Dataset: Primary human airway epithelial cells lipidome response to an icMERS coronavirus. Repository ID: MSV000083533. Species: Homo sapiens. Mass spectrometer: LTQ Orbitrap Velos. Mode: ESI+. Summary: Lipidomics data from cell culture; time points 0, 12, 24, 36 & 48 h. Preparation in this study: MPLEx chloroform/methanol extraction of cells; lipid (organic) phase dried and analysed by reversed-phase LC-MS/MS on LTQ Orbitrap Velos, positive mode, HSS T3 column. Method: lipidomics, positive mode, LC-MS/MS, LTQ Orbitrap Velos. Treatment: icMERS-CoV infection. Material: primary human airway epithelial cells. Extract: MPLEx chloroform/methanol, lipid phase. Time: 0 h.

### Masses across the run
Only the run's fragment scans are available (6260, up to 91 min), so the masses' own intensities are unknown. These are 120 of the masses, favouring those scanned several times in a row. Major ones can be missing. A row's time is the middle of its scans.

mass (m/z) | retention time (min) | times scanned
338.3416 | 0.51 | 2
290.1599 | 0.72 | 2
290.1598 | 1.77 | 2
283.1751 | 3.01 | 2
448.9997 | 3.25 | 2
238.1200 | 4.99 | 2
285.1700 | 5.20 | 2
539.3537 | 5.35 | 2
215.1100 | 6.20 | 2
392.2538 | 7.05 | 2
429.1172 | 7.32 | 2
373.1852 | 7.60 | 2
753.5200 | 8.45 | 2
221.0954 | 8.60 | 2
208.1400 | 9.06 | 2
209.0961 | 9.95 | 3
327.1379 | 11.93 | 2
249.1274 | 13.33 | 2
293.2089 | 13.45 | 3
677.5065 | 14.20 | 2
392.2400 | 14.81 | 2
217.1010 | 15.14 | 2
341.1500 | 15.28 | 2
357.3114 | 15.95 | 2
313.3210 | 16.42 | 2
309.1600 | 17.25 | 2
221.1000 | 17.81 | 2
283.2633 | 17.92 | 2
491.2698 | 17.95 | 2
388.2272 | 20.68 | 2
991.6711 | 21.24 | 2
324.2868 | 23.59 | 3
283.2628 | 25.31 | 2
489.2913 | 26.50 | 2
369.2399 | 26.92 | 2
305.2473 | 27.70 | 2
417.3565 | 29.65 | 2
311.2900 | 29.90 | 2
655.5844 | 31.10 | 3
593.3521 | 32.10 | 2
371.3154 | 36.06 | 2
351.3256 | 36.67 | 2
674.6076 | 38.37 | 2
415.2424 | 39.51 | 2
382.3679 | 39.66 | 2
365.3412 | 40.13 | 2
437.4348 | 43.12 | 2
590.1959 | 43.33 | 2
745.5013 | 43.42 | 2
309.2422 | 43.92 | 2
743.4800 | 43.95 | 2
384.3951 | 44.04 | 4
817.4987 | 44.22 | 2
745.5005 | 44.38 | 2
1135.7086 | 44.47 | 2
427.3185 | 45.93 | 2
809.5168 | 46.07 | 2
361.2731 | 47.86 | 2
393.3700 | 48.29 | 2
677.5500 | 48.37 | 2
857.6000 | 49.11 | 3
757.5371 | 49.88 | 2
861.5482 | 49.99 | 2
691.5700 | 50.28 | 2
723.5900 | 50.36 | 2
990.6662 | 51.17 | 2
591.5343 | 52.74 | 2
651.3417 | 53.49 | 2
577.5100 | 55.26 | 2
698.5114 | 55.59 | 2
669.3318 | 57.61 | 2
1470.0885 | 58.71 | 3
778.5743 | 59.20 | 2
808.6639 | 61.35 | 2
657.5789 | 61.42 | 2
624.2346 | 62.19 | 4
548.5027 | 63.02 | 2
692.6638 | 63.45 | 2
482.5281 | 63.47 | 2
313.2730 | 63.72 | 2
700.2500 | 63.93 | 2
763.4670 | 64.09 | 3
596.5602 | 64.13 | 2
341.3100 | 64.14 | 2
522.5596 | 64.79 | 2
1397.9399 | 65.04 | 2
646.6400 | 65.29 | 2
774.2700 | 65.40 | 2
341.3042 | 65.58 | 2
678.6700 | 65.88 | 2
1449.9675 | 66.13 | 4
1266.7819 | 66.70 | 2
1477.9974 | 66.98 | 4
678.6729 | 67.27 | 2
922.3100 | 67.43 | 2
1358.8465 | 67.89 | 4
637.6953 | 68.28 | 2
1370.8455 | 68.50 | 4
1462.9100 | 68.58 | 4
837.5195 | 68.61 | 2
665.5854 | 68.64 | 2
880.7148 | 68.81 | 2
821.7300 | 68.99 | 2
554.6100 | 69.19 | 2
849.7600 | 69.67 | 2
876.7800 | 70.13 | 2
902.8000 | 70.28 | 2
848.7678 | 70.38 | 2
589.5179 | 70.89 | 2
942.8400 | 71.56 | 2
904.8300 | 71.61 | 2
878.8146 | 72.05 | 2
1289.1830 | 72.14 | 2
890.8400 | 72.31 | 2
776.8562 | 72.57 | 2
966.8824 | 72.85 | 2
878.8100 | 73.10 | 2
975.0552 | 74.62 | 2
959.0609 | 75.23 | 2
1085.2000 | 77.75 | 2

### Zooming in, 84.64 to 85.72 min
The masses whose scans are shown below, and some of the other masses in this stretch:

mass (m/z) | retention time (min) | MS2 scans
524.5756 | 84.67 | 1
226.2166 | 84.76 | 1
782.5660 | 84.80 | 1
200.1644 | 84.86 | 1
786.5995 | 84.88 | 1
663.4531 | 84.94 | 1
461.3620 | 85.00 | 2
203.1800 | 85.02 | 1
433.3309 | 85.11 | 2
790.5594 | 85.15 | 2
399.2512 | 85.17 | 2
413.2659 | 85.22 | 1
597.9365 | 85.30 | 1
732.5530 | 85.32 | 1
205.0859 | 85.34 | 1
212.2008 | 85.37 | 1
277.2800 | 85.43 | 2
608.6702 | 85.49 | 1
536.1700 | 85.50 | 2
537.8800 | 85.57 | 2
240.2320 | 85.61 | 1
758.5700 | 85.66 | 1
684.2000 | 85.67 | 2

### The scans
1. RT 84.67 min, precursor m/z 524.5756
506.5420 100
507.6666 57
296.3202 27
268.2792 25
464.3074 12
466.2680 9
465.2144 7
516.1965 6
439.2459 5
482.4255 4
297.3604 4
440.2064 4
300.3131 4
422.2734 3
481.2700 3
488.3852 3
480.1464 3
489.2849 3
Ion formula probably C35H74NO+.

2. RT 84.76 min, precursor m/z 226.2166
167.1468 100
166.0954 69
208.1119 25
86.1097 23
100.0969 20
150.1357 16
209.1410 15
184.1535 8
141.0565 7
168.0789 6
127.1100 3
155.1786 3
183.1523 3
Ion formula probably C14H28NO+. This scan alone may not settle the call. Some main peaks are unassigned, so the spectrum may be mixed.

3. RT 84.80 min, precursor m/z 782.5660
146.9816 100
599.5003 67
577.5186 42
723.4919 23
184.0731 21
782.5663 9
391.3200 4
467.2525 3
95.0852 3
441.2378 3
[M+Na]+ of PC 34:1, C42H82NO8P.
Assigned peaks:
  782.5663: C42H82NNaO8P+ precursor
  723.4919: C39H73NaO8P+ loss of C3H9N
  146.9816: C2H5NaO4P+

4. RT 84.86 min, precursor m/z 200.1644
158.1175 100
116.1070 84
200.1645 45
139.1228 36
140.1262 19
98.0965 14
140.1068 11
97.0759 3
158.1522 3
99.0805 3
Ion C11H22NO2+, likely [M+H]+ of C11H21NO2; structure open.
Assigned peaks:
  200.1645: C11H22NO2+ precursor
  158.1175: C8H16NO2+ loss of C3H6
  140.1068: C8H14NO+ loss of C3H8O
  116.1070: C6H14NO+ loss of C5H8O
  98.0965: C6H12N+ loss of C5H10O2

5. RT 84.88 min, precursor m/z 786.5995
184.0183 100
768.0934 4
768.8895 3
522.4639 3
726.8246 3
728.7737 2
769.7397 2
Ion formula probably C44H85NO8P+. Some main peaks are unassigned, so the spectrum may be mixed.

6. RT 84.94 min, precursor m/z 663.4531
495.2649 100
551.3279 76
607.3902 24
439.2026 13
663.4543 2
Likely Tris(2,4-di-tert-butylphenyl)phosphate, CC(C)(C)c1ccc(OP(=O)(Oc2ccc(C(C)(C)C)cc2C(C)(C)C)Oc2ccc(C(C)(C)C)cc2C(C)(C)C)c(C(C)(C)C)c1 (C42H63O4P, [M+H]+). Class: Organic phosphoric acids and derivatives.
Assigned peaks:
  663.4543: C42H64O4P+ precursor
  607.3902: C38H56O4P+ loss of C4H8
  551.3279: C34H48O4P+ loss of C8H16
  495.2649: C30H40O4P+ loss of C12H24
  439.2026: C26H32O4P+
Candidates for C42H63O4P [M+H]+, with the chance of each:
  Tris(2,4-di-tert-butylphenyl)phosphate, CC(C)(C)c1ccc(OP(=O)(Oc2ccc(C(C)(C)C)cc2C(C)(C)C)Oc2ccc(C(C)(C)C)cc2C(C)(C)C)c(C(C)(C)C)c1 (0.80)
  tris(3,5-ditert-butylphenyl) phosphate, CC(C)(C)c1cc(OP(=O)(Oc2cc(C(C)(C)C)cc(C(C)(C)C)c2)Oc2cc(C(C)(C)C)cc(C(C)(C)C)c2)cc(C(C)(C)C)c1 (0.04)
  none of these (0.16)

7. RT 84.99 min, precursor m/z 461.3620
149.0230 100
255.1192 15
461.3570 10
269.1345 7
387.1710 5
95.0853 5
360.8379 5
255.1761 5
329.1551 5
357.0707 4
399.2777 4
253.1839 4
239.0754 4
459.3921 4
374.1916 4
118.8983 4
Ion C29H49O4+, likely [M+H]+ of C29H48O4; structure open. Class: Benzene and substituted derivatives. This scan alone may not settle the call.
Assigned peaks:
  461.3570: C29H49O4+ precursor
  149.0230: C8H5O3+
  95.0853: C7H11+
Candidates for C29H48O4 [M+H]+, with the chance of each:
  1-O-decyl 2-O-undecyl benzene-1,2-dicarboxylate, CCCCCCCCCCCOC(=O)c1ccccc1C(=O)OCCCCCCCCCC (0.19)
  2-henicosoxycarbonylbenzoic acid, CCCCCCCCCCCCCCCCCCCCCOC(=O)c1ccccc1C(=O)O (0.09)
  none of these (0.72)

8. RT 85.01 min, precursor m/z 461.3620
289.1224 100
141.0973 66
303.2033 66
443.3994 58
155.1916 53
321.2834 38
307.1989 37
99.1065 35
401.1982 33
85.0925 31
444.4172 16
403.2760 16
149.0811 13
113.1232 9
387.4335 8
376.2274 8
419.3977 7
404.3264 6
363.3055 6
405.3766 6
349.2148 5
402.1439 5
Ion formula probably C29H49O4+. This scan alone may not settle the call. Some main peaks are unassigned, so the spectrum may be mixed.

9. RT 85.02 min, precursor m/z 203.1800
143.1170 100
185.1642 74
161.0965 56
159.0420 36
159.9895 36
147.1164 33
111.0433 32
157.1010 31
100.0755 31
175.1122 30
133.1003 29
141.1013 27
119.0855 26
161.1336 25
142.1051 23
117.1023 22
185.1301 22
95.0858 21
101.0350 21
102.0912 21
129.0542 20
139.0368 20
Precursor loses C3H6 to 161.1336, C4H8 to 147.1164. By mass alone: 147.1164 C11H15+, 133.1003 C10H13+, 119.0855 C9H11+, 95.0858 C7H11+. No formula scored well. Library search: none.

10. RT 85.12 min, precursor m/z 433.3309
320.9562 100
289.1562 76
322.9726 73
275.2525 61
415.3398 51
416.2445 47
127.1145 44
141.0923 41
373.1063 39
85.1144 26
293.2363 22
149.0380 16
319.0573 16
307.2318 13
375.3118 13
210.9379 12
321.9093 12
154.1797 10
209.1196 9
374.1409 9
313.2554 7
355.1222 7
Ion formula probably C27H45O4+. Some main peaks are unassigned, so the spectrum may be mixed.

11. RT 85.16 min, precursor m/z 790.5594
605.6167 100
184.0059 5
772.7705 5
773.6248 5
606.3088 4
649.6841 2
Composition C42H81NO10P+; not identified further. This scan alone may not settle the call. Some main peaks are unassigned, so the spectrum may be mixed.

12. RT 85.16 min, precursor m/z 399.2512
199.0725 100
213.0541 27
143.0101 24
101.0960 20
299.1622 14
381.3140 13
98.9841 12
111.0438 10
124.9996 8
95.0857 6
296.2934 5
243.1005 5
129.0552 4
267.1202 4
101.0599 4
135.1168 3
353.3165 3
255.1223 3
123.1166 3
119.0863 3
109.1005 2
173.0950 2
[M+H]+ of C18H39O7P; probably Tri(butoxyethyl)phosphate, CCCCOCCOP(=O)(OCCOCCCC)OCCOCCCC or a near isomer. Class: Organic phosphoric acids and derivatives.
Assigned peaks:
  299.1622: C12H28O6P+ loss of C6H12O
  243.1005: C8H20O6P+ loss of C10H20O
  199.0725: C6H16O5P+
  143.0101: C2H8O5P+
  129.0552: C6H9O3+
  124.9996: C2H6O4P+
  111.0438: C6H7O2+
  101.0960: C6H13O+
  98.9841: H4O4P+
  95.0857: C7H11+
Candidates for C18H39O7P [M+H]+, with the chance of each:
  Tri(butoxyethyl)phosphate, CCCCOCCOP(=O)(OCCOCCCC)OCCOCCCC (0.41)
  none of these (0.59)

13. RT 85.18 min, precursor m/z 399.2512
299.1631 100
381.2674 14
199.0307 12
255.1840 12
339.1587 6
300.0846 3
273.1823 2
[M+H]+ of C18H39O7P; a weak lead is Tri(butoxyethyl)phosphate, CCCCOCCOP(=O)(OCCOCCCC)OCCOCCCC or something close to it.
Assigned peaks:
  299.1631: C12H28O6P+ loss of C6H12O
Candidates for C18H39O7P [M+H]+, with the chance of each:
  Tri(butoxyethyl)phosphate, CCCCOCCOP(=O)(OCCOCCCC)OCCOCCCC (0.42)
  none of these (0.58)

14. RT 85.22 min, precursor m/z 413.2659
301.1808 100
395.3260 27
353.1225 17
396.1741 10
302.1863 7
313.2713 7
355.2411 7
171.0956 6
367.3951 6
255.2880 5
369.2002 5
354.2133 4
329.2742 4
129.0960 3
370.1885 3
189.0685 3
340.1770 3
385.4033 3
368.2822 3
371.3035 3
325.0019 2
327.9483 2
Ion formula probably C24H38NaO4+.
Assigned peaks:
  301.1808: C19H25O3+

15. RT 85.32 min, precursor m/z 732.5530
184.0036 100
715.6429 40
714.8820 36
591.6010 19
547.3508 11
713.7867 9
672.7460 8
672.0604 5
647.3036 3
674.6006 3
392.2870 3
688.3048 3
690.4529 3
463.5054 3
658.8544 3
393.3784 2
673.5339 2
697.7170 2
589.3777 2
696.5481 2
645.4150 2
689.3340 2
Ion formula probably C40H79NO8P+.

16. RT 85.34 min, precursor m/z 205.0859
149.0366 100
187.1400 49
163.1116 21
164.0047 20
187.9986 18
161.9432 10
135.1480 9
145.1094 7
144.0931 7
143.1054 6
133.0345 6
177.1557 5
Ion formula probably C12H13O3+. This scan alone may not settle the call. Some main peaks are unassigned, so the spectrum may be mixed.

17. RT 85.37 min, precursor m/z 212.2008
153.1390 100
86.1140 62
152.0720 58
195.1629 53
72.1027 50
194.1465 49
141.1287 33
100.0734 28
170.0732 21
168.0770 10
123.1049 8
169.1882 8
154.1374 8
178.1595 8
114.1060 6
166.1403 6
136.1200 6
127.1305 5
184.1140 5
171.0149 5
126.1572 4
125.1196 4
Ion formula probably C13H26NO+. Some main peaks are unassigned, so the spectrum may be mixed.

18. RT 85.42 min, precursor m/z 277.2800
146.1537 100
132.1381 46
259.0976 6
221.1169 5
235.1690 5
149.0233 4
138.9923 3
No formula scored well. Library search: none.

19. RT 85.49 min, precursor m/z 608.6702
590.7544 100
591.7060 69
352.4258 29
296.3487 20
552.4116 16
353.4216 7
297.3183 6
Reads as inorganic or metal-containing ion.

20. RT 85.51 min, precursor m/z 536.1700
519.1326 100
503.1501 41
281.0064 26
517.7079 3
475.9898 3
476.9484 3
Reads as siloxane background ion. This scan alone may not settle the call.

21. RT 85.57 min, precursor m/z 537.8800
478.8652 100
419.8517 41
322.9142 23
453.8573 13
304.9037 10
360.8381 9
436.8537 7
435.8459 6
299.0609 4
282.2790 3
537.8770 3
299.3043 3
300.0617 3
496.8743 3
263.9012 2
Reads as inorganic or metal-containing ion.

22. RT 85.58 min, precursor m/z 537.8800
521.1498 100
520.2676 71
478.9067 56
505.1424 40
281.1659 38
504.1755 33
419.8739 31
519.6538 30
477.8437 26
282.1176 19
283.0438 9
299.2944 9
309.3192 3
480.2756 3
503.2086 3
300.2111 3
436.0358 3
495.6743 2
Reads as inorganic or metal-containing ion. This scan alone may not settle the call.

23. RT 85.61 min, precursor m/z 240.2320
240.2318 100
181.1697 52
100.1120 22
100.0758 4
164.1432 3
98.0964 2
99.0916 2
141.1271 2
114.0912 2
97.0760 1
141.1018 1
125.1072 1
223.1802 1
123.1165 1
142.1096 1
Ion formula probably C15H30NO+.

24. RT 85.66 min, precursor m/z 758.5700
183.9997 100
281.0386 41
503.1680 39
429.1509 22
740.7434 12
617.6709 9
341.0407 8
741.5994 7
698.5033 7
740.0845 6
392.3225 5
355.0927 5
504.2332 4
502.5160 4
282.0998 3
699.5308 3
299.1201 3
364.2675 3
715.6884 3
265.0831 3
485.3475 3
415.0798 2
Ion formula probably C42H81NO8P+.

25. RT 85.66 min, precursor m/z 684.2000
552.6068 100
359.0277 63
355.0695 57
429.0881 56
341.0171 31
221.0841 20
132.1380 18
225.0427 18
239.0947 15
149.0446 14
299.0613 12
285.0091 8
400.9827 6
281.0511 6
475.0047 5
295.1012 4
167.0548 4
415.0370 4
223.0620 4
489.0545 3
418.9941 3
Reads as siloxane background ion.

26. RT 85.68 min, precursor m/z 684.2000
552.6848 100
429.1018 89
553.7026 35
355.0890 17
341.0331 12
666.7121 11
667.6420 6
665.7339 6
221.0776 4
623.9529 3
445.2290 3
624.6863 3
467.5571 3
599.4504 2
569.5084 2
Reads as siloxane background ion. This scan alone may not settle the call.

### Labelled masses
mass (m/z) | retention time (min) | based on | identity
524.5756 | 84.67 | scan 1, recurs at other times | tentatively C35H74NO+ (perhaps background, or a peak's tail)
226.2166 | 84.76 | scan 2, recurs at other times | tentatively C14H28NO+ (the spectrum may be mixed) (perhaps background, or a peak's tail)
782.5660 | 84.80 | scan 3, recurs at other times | PC 34:1, C42H82NO8P [M+Na]+ (perhaps background, or a peak's tail)
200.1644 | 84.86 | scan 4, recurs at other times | probably C11H21NO2 [M+H]+ (perhaps background, or a peak's tail)
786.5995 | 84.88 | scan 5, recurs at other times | tentatively C44H85NO8P+ (the spectrum may be mixed) (perhaps background, or a peak's tail)
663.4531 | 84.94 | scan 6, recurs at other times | likely Tris(2,4-di-tert-butylphenyl)phosphate, C42H63O4P [M+H]+, usually a lab contaminant (perhaps background, or a peak's tail)
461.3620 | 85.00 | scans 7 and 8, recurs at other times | probably C29H48O4 [M+H]+ (perhaps background, or a peak's tail)
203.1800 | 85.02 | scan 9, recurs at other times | unknown (perhaps background, or a peak's tail)
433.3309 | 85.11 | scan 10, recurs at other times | tentatively C27H45O4+ (the spectrum may be mixed) (perhaps background, or a peak's tail)
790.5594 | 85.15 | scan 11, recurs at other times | probably C42H81NO10P+ (the spectrum may be mixed) (perhaps background, or a peak's tail)
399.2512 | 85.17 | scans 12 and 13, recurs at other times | likely Tri(butoxyethyl)phosphate or an isomer, C18H39O7P [M+H]+, usually a lab contaminant (perhaps background, or a peak's tail)
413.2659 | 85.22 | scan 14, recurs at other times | tentatively C24H38NaO4+ (perhaps background, or a peak's tail)
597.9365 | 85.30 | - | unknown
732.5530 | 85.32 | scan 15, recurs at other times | tentatively C40H79NO8P+ (perhaps background, or a peak's tail)
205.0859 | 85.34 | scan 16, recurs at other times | tentatively C12H13O3+ (the spectrum may be mixed) (perhaps background, or a peak's tail)
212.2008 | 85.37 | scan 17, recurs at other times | tentatively C13H26NO+ (the spectrum may be mixed) (perhaps background, or a peak's tail)
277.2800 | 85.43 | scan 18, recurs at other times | unknown (perhaps background, or a peak's tail)
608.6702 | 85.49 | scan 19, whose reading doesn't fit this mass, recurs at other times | unknown (perhaps background, or a peak's tail)
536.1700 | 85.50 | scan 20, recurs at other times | probably a siloxane background ion (perhaps background, or a peak's tail)
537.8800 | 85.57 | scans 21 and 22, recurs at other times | probably an inorganic or metal-containing ion (perhaps background, or a peak's tail)
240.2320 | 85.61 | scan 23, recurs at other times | tentatively C15H30NO+ (perhaps background, or a peak's tail)
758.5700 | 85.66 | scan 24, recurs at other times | tentatively C42H81NO8P+ (perhaps background, or a peak's tail)
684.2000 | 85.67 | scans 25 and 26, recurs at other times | probably a siloxane background ion (perhaps background, or a peak's tail)